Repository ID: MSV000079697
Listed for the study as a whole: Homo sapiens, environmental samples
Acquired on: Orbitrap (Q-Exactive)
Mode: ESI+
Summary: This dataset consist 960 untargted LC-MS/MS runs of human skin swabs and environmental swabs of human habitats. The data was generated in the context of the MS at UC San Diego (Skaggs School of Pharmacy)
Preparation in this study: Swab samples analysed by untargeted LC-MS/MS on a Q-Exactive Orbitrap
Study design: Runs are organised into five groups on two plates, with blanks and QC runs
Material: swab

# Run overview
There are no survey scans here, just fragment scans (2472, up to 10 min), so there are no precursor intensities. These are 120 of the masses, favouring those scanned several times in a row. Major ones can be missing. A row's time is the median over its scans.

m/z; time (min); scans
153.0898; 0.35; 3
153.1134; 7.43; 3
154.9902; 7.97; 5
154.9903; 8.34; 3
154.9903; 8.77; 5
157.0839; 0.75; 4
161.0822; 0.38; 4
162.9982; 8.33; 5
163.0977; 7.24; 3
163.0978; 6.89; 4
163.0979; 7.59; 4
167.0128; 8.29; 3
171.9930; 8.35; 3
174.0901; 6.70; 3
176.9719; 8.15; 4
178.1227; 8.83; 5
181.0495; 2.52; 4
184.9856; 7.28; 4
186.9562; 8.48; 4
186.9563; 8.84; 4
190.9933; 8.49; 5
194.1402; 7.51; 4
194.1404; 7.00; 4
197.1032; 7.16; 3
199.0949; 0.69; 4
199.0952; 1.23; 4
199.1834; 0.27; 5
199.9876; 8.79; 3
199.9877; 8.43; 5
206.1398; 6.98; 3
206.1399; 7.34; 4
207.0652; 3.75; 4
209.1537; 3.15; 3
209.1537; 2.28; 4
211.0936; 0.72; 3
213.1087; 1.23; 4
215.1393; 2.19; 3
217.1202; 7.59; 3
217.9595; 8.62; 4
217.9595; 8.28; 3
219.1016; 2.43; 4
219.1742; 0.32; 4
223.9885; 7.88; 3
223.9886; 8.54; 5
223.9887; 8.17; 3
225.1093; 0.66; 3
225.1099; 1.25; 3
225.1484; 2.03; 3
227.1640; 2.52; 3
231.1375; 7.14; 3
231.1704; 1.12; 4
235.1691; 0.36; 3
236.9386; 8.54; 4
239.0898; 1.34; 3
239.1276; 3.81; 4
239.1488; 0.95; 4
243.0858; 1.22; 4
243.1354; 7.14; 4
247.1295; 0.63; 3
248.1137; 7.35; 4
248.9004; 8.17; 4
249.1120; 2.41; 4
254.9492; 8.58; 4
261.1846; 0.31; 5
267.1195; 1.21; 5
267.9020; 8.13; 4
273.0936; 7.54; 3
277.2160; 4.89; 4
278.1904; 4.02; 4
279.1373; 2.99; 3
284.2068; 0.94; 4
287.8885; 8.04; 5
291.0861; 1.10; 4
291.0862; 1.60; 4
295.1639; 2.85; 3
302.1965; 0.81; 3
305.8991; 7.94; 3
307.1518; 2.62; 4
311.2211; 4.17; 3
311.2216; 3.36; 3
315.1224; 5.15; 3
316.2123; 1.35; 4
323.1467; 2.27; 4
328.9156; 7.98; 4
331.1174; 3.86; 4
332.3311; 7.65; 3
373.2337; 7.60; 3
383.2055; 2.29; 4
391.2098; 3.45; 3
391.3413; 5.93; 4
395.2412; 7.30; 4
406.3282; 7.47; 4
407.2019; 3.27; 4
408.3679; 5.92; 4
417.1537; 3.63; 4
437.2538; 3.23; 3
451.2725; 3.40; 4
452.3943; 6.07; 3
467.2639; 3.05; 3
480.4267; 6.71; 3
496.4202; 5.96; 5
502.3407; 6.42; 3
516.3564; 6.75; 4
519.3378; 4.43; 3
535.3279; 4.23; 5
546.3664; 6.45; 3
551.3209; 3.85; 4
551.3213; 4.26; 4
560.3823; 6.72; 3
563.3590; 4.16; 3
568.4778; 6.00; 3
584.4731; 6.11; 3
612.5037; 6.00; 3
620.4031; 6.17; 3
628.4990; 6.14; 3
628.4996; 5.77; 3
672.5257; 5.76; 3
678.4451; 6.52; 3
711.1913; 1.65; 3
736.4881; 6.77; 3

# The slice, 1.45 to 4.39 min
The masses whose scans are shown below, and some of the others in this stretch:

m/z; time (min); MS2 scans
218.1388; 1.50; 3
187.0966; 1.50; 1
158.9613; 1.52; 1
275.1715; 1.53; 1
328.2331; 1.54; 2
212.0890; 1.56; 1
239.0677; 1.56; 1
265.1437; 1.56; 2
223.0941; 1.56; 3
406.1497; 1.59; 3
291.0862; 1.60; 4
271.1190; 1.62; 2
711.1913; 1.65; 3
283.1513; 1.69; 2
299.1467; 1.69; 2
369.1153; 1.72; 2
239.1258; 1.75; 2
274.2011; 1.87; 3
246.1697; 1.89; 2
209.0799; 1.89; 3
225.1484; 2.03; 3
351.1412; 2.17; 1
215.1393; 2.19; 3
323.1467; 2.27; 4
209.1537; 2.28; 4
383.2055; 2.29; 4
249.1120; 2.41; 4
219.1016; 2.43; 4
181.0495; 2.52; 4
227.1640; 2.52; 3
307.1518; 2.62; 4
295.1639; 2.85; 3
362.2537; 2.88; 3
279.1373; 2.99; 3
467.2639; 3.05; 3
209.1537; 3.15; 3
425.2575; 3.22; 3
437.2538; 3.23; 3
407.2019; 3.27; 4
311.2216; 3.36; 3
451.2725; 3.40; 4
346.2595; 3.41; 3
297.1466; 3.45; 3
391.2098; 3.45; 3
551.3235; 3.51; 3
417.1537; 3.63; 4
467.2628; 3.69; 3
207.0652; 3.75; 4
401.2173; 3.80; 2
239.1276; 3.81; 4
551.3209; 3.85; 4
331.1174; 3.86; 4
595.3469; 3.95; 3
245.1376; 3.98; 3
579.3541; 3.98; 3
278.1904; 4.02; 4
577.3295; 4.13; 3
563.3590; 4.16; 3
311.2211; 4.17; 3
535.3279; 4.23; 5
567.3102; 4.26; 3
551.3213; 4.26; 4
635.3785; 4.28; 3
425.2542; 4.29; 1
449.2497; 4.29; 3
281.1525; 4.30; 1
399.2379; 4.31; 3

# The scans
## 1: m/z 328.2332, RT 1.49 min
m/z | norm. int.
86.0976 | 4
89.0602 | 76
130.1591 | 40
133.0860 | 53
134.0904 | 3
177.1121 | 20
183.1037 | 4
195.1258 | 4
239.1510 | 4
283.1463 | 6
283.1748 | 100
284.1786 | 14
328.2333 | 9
Tentative composition C14H34NO7+. Estimated probability 0.84. Likely class: Organooxygen compounds. This scan alone may not settle the call.
Peaks: m/z 89.0602 C4H9O2+ | m/z 133.0860 C6H13O3+ | m/z 177.1121 C8H17O4+ | m/z 283.1748 C12H27O7+ (loss of C2H7N) | m/z 328.2333 precursor

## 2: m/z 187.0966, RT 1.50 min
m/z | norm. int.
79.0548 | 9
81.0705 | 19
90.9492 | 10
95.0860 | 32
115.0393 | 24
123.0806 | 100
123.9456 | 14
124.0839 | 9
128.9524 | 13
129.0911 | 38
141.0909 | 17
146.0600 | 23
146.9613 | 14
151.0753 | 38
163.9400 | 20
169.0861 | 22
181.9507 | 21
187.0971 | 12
Ion C9H15O4+, likely [M+H]+ of C9H14O4; structure open. Estimated probability 0.78.
Peaks: m/z 79.0548 C6H7+ | m/z 81.0705 C6H9+ | m/z 95.0860 C7H11+ (loss of C2H4O4) | m/z 115.0393 C5H7O3+ (loss of C4H8O) | m/z 129.0911 C7H13O2+ (loss of C2H2O2) | m/z 141.0909 C8H13O2+ (loss of CH2O2) | m/z 151.0753 C9H11O2+ (loss of 2 H2O) | m/z 169.0861 C9H13O3+ (loss of H2O) | m/z 187.0971 precursor

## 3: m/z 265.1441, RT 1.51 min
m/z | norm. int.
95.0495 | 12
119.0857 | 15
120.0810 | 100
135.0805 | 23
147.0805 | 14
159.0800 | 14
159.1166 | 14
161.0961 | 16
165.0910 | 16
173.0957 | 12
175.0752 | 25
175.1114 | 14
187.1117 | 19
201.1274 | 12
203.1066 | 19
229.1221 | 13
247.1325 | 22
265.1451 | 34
Neutral losses: CH2O2 + H2O to 201.1274, C6H10O4 to 119.0857. Small ions: 159.1166 C12H15+, 120.0810 C8H10N+, 119.0857 C9H11+, 95.0495 C6H7O+. Often a marker: 120.0810 (phenylalanine immonium); isomers are possible. Formula candidates: C16H17N4+, score 0.13.

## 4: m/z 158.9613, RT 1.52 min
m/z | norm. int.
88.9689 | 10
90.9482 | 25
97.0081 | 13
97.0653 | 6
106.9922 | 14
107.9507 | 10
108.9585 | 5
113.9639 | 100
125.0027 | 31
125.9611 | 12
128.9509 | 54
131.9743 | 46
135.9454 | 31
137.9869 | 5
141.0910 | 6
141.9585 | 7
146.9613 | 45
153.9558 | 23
Likely salt cluster ion. Estimated probability 0.80.

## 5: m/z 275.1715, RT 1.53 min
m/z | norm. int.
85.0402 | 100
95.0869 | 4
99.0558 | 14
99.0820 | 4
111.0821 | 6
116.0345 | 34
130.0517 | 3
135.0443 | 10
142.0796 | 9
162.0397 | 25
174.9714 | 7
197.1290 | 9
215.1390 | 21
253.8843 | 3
Small ions: 116.0345 C4H6NO3+, 99.0558 C4H7N2O+, 85.0402 C3H5N2O+. Formula candidates: C11H23N4O4+, score 0.28.

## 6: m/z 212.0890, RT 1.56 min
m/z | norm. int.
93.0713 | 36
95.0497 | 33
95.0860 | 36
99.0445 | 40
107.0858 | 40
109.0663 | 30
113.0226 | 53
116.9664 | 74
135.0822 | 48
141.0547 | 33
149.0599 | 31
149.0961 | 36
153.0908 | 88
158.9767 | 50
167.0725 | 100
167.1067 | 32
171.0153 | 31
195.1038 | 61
Small ions: 113.0226 C5H5O3+, 99.0445 C5H7O2+.

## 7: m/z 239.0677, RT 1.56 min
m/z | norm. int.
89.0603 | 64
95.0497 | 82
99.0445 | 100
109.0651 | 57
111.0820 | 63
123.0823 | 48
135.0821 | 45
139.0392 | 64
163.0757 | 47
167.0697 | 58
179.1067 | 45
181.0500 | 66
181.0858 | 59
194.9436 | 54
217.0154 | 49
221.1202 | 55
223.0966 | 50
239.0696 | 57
Tentative composition C10H16KO4+. Another ion of the same compound would help confirm this.

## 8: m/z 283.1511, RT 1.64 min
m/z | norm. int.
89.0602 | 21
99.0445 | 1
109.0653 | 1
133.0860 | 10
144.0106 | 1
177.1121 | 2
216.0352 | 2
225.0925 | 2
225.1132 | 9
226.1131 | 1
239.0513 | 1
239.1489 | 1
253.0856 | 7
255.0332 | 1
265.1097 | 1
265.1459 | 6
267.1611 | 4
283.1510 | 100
Tentative composition C13H24NaO5+. Estimated probability 0.53.
Peaks: m/z 89.0602 C4H9O2+ | m/z 99.0445 C5H7O2+ | m/z 109.0653 C7H9O+ | m/z 133.0860 C6H13O3+ | m/z 177.1121 C8H17O4+ | m/z 283.1510 precursor

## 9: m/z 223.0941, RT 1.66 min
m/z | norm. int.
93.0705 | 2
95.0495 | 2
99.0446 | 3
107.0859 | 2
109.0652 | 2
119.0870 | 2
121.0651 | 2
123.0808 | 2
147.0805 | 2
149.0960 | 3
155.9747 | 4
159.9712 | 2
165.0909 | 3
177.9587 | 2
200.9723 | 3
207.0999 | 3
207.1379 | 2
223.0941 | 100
Ion C10H16NaO4+, likely [M+Na]+ of C10H16O4; structure open.

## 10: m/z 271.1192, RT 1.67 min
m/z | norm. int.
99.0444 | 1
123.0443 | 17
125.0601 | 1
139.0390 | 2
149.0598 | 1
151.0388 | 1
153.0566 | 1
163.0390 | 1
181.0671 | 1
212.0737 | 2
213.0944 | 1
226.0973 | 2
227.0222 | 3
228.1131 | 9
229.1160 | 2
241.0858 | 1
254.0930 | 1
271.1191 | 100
Neutral losses: HNCO to 228.1131, CH3NO to 226.0973. Formula candidates: C14H15N4O2+, score 0.89. The first would be C14H14N4O2 as [M+H]+. If C14H15N4O2+: peaks explained: 254.0930 C14H12N3O2+, 228.1131 C13H14N3O+, 226.0973 C13H12N3O+, 149.0598 C9H9O2+, 125.0601 C7H9O2+, 123.0443 C7H7O2+, 99.0444 C5H7O2+.

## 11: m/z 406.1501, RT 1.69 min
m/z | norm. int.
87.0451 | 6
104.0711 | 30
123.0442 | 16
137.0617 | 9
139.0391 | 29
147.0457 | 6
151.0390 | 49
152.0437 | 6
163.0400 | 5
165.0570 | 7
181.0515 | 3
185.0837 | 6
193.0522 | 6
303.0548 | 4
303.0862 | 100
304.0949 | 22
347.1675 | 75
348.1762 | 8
Ion C20H24NO8+, likely [M+H]+ of C20H23NO8; structure open. Estimated probability 0.75.
Ranked candidates for C20H23NO8 [M+H]+: O=C(O)CCCNCc1c(O)cc(O)c2c1OC(c1ccc(O)c(O)c1)C(O)C2 (in silico): 14% | something else: 86%
Peaks: m/z 87.0451 C4H7O2+ | m/z 104.0711 C4H10NO2+ | m/z 123.0442 C7H7O2+ | m/z 139.0391 C7H7O3+ | m/z 151.0390 C8H7O3+ | m/z 163.0400 C9H7O3+ | m/z 303.0862 C16H15O6+ | m/z 304.0949 C16H16O6+•

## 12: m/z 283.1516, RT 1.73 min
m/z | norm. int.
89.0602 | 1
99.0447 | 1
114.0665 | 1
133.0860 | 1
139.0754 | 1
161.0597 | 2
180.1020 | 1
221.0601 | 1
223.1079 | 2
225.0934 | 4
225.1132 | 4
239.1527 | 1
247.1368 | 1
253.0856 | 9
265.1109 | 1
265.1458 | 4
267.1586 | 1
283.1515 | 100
Tentative composition C13H24NaO5+.

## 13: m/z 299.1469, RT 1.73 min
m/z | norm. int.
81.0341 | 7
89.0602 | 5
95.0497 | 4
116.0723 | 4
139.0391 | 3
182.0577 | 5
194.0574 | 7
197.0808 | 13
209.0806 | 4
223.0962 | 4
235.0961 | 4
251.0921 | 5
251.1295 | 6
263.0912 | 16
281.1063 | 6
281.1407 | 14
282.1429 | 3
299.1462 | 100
Small ions: 95.0497 C6H7O+, 89.0602 C4H9O2+, 81.0341 C5H5O+. Often a marker: 89.0602 (polyethylene glycol unit); isomers are possible.

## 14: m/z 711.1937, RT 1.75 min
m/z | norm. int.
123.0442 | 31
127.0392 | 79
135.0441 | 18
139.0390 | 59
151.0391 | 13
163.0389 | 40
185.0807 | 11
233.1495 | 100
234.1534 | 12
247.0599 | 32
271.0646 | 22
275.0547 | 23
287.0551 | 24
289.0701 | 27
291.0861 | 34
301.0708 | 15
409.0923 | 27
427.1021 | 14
Ion C35H35O16+, likely [M+H]+ of C35H34O16; structure open. Estimated probability 0.95.
Ranked candidates for C35H34O16 [M+H]+: Oc1cc(O)c2c(c1)OC(c1ccc(O)c(O)c1)C(OC1OCC(O)C(O)C1O)C2c1c(O)cc(O)c2c1OC(c1ccc(O)c(O)c1)C(O)C2 (in silico): 16% | Oc1cc(O)c2c(c1)OC(c1ccc(O)c(O)c1)C(O)C2c1c(OC2OCC(O)C(O)C2O)cc(O)c2c1OC(c1ccc(O)c(O)c1)C(O)C2: 6% | something else: 78%
Peaks: m/z 123.0442 C7H7O2+ | m/z 127.0392 C6H7O3+ | m/z 135.0441 C8H7O2+ | m/z 139.0390 C7H7O3+ | m/z 151.0391 C8H7O3+ | m/z 163.0389 C9H7O3+ | m/z 185.0807 C9H13O4+ | m/z 247.0599 C13H11O5+ | m/z 275.0547 C14H11O6+ | m/z 287.0551 C15H11O6+ | m/z 289.0701 C15H13O6+ | m/z 291.0861 C15H15O6+ | m/z 301.0708 C16H13O6+ | m/z 409.0923 C22H17O8+ | m/z 427.1021 C22H19O9+

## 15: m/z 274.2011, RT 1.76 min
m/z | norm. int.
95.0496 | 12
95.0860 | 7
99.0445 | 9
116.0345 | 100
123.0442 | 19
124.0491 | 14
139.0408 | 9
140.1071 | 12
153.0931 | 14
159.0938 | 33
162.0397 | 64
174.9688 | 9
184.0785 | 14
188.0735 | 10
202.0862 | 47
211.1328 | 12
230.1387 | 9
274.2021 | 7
Tentative composition C14H28NO4+. This scan alone may not settle the call. Much of the strong signal is not assigned to this ion.

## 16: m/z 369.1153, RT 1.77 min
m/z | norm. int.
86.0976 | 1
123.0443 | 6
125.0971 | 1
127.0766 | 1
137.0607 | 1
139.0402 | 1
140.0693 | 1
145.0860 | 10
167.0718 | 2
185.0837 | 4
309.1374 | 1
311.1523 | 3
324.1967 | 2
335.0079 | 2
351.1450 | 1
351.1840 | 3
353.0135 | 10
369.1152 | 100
Small ions: 137.0607 C8H9O2+.

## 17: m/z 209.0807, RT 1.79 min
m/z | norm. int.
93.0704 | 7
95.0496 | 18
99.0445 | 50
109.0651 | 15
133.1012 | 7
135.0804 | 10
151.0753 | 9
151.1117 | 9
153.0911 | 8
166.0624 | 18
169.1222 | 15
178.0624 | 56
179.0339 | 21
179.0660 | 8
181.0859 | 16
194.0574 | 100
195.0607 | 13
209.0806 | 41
Ion C11H13O4+, likely [M+H]+ of C11H12O4; structure open. Estimated probability 0.82.
Ranked candidates for C11H12O4 [M+H]+: 4,6,7-trimethoxy-1-benzofuran, COc1cc(OC)c2ccoc2c1OC: 21% | 4,5,7-trimethoxy-2-benzofuran, COc1cc(OC)c2cocc2c1OC: 4% | 4,5,6-trimethoxy-1-benzofuran, COc1cc2occc2c(OC)c1OC: 4% | something else: 71%
Peaks: m/z 93.0704 C7H9+ | m/z 95.0496 C6H7O+ | m/z 99.0445 C5H7O2+ | m/z 109.0651 C7H9O+ | m/z 135.0804 C9H11O+ (loss of C2H2O3) | m/z 151.0753 C9H11O2+ (loss of C2H2O2) | m/z 153.0911 C9H13O2+ (loss of C2O2) | m/z 166.0624 C9H10O3+• | m/z 178.0624 C10H10O3+• | m/z 179.0339 C9H7O4+ (loss of C2H6) | m/z 181.0859 C10H13O3+ (loss of CO) | m/z 194.0574 C10H10O4+• | m/z 209.0806 precursor

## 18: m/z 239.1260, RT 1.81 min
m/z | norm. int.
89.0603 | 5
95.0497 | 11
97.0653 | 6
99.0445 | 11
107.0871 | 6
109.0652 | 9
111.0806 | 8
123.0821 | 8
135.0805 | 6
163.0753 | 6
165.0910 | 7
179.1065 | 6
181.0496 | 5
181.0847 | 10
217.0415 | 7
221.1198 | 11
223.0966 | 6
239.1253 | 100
Tentative composition C11H20NaO4+. This scan alone may not settle the call.

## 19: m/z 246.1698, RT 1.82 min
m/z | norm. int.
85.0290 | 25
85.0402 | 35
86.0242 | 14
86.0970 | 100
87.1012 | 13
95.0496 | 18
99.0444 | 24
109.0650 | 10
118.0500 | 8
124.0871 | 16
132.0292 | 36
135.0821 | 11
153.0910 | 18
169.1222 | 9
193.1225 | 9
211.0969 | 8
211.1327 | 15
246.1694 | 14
The ion is C12H24NO4+. This scan alone may not settle the call. Estimated probability 0.97.
Peaks: m/z 85.0290 C4H5O2+ | m/z 95.0496 C6H7O+ | m/z 99.0444 C5H7O2+ | m/z 109.0650 C7H9O+ | m/z 153.0910 C9H13O2+ | m/z 169.1222 C10H17O2+ (loss of C2H7NO2) | m/z 193.1225 C12H17O2+ (loss of 2 H2O + NH3) | m/z 211.1327 C12H19O3+ (loss of H2O + NH3) | m/z 246.1694 precursor

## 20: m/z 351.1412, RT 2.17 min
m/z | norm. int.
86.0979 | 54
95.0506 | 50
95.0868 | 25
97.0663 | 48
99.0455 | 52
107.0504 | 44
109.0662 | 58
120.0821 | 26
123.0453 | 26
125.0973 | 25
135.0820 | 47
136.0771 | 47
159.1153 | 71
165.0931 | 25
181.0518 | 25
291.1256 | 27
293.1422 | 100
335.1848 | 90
Unassigned.

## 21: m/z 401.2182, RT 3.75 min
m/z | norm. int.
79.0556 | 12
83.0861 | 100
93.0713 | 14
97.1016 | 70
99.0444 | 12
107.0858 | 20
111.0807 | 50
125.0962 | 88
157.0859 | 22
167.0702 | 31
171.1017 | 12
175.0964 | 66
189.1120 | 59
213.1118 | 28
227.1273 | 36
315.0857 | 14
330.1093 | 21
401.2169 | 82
The ion is C20H33O8+. May be an in-source fragment. Estimated probability 0.94.
Peaks: m/z 83.0861 C6H11+ | m/z 97.1016 C7H13+ | m/z 99.0444 C5H7O2+ | m/z 107.0858 C8H11+ | m/z 111.0807 C7H11O+ | m/z 157.0859 C8H13O3+ | m/z 167.0702 C9H11O3+ | m/z 171.1017 C9H15O3+ | m/z 175.0964 C8H15O4+ | m/z 189.1120 C9H17O4+ | m/z 213.1118 C11H17O4+ | m/z 227.1273 C12H19O4+ | m/z 401.2169 precursor

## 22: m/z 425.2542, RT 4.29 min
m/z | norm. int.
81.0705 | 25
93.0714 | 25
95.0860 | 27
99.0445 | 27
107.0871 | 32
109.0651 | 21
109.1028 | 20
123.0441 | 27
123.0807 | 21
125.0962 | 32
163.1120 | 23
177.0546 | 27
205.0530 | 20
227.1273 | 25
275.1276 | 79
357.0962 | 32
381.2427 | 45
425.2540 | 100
Ion C23H37O7+, likely [M+H]+ of C23H36O7; structure open. This scan alone may not settle the call. Estimated probability 0.70.
Peaks: m/z 81.0705 C6H9+ | m/z 95.0860 C7H11+ | m/z 99.0445 C5H7O2+ | m/z 109.0651 C7H9O+ | m/z 123.0441 C7H7O2+ | m/z 163.1120 C11H15O+ | m/z 177.0546 C10H9O3+ | m/z 227.1273 C12H19O4+ | m/z 425.2540 precursor

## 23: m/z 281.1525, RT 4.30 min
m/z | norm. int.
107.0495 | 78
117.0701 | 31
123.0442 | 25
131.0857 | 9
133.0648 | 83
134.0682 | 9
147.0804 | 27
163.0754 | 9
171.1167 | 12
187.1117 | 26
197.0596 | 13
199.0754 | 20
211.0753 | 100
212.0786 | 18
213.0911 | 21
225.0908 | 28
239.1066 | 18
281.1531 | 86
Ion C19H21O2+, likely [M+H]+ of C19H20O2; structure open. Estimated probability 0.85.
Ranked candidates for C19H20O2 [M+H]+: Oc1ccc2cc1Oc1ccc(cc1)CCCC=CCC2: 46% | something else: 54%
Peaks: m/z 107.0495 C7H7O+ | m/z 117.0701 C9H9+ | m/z 123.0442 C7H7O2+ | m/z 131.0857 C10H11+ | m/z 133.0648 C9H9O+ | m/z 147.0804 C10H11O+ | m/z 163.0754 C10H11O2+ | m/z 171.1167 C13H15+ | m/z 187.1117 C13H15O+ (loss of C6H6O) | m/z 197.0596 C13H9O2+ (loss of C6H12) | m/z 199.0754 C13H11O2+ (loss of C6H10) | m/z 211.0753 C14H11O2+ (loss of C5H10) | m/z 213.0911 C14H13O2+ (loss of C5H8) | m/z 225.0908 C15H13O2+ (loss of C4H8) | m/z 239.1066 C16H15O2+ (loss of C3H6) | m/z 281.1531 precursor

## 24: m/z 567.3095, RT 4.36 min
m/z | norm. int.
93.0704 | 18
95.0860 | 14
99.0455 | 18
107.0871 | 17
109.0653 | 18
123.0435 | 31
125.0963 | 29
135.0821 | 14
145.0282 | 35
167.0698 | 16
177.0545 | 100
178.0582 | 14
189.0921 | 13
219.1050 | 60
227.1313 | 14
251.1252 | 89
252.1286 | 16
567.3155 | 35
Small ions: 109.0653 C7H9O+, 95.0860 C7H11+, 93.0704 C7H9+.

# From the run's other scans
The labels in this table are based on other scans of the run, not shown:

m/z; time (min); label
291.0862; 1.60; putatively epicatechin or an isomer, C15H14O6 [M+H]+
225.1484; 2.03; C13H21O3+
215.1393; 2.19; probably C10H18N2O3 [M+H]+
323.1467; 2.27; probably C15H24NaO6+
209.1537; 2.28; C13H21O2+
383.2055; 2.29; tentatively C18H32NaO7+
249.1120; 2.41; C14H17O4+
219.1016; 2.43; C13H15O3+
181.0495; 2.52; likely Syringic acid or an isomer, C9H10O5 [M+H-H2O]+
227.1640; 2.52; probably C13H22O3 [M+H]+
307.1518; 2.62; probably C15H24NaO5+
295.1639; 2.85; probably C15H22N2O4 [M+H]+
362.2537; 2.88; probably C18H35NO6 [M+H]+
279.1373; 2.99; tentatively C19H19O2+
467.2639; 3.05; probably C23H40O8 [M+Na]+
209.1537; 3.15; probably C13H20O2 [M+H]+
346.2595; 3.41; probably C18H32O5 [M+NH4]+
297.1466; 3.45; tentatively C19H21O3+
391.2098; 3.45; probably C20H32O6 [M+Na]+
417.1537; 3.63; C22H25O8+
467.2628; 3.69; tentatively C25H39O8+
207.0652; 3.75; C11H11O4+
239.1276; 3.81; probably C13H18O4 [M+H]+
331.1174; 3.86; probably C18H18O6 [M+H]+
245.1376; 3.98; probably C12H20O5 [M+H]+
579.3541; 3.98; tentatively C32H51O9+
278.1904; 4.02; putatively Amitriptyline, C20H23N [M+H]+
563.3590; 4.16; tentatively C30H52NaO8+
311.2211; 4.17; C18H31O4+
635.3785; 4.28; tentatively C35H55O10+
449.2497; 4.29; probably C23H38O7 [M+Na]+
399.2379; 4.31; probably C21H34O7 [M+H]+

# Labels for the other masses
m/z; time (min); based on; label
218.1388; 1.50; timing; probably [M+NH4]+ of the molecule that gives 223.0941 (C10H16O4)
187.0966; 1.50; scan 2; probably C9H14O4 [M+H]+
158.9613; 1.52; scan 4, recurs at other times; probably a salt cluster ion (perhaps background, or a peak's tail)
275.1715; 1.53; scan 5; unassigned
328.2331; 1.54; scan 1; tentatively C14H34NO7+, in a PEG-type series, so probably a contaminant
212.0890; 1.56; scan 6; unassigned
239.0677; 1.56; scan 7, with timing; probably [M+K]+ of the molecule that gives 223.0941 (C10H16O4)
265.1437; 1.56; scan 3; unassigned
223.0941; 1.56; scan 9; probably C10H16O4 [M+Na]+
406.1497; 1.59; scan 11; probably C20H23NO8 [M+H]+
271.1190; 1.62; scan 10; unassigned
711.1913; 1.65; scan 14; probably C35H34O16 [M+H]+
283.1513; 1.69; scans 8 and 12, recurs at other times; tentatively C13H24NaO5+ (perhaps background, or a peak's tail)
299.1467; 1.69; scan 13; unassigned
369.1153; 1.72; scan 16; unassigned
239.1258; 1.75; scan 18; tentatively C11H20NaO4+
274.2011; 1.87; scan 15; tentatively C14H28NO4+ (the spectrum may be mixed)
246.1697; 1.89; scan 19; probably C12H24NO4+
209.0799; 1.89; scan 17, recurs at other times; probably C11H12O4 [M+H]+ (perhaps background, or a peak's tail)
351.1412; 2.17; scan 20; unassigned
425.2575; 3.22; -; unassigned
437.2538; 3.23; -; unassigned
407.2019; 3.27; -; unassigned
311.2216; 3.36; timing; probably [M+H-H2O]+ of the molecule that gives 346.2595 (C18H32O5)
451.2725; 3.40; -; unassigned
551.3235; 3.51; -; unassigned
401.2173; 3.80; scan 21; probably C20H33O8+
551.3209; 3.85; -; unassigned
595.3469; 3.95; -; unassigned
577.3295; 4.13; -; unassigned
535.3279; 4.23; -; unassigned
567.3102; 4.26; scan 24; unassigned
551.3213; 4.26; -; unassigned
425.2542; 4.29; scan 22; probably C23H36O7 [M+H]+
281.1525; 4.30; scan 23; probably C19H20O2 [M+H]+

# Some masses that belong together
- At 1.56 min, 3 masses probably come from one molecule, C10H16O4: 223.0941 [M+Na]+, 218.1388 [M+NH4]+ and 239.0677 [M+K]+.
- At 3.41 min, 2 masses probably come from one molecule, C18H32O5: 346.2595 [M+NH4]+ and 311.2216 [M+H-H2O]+.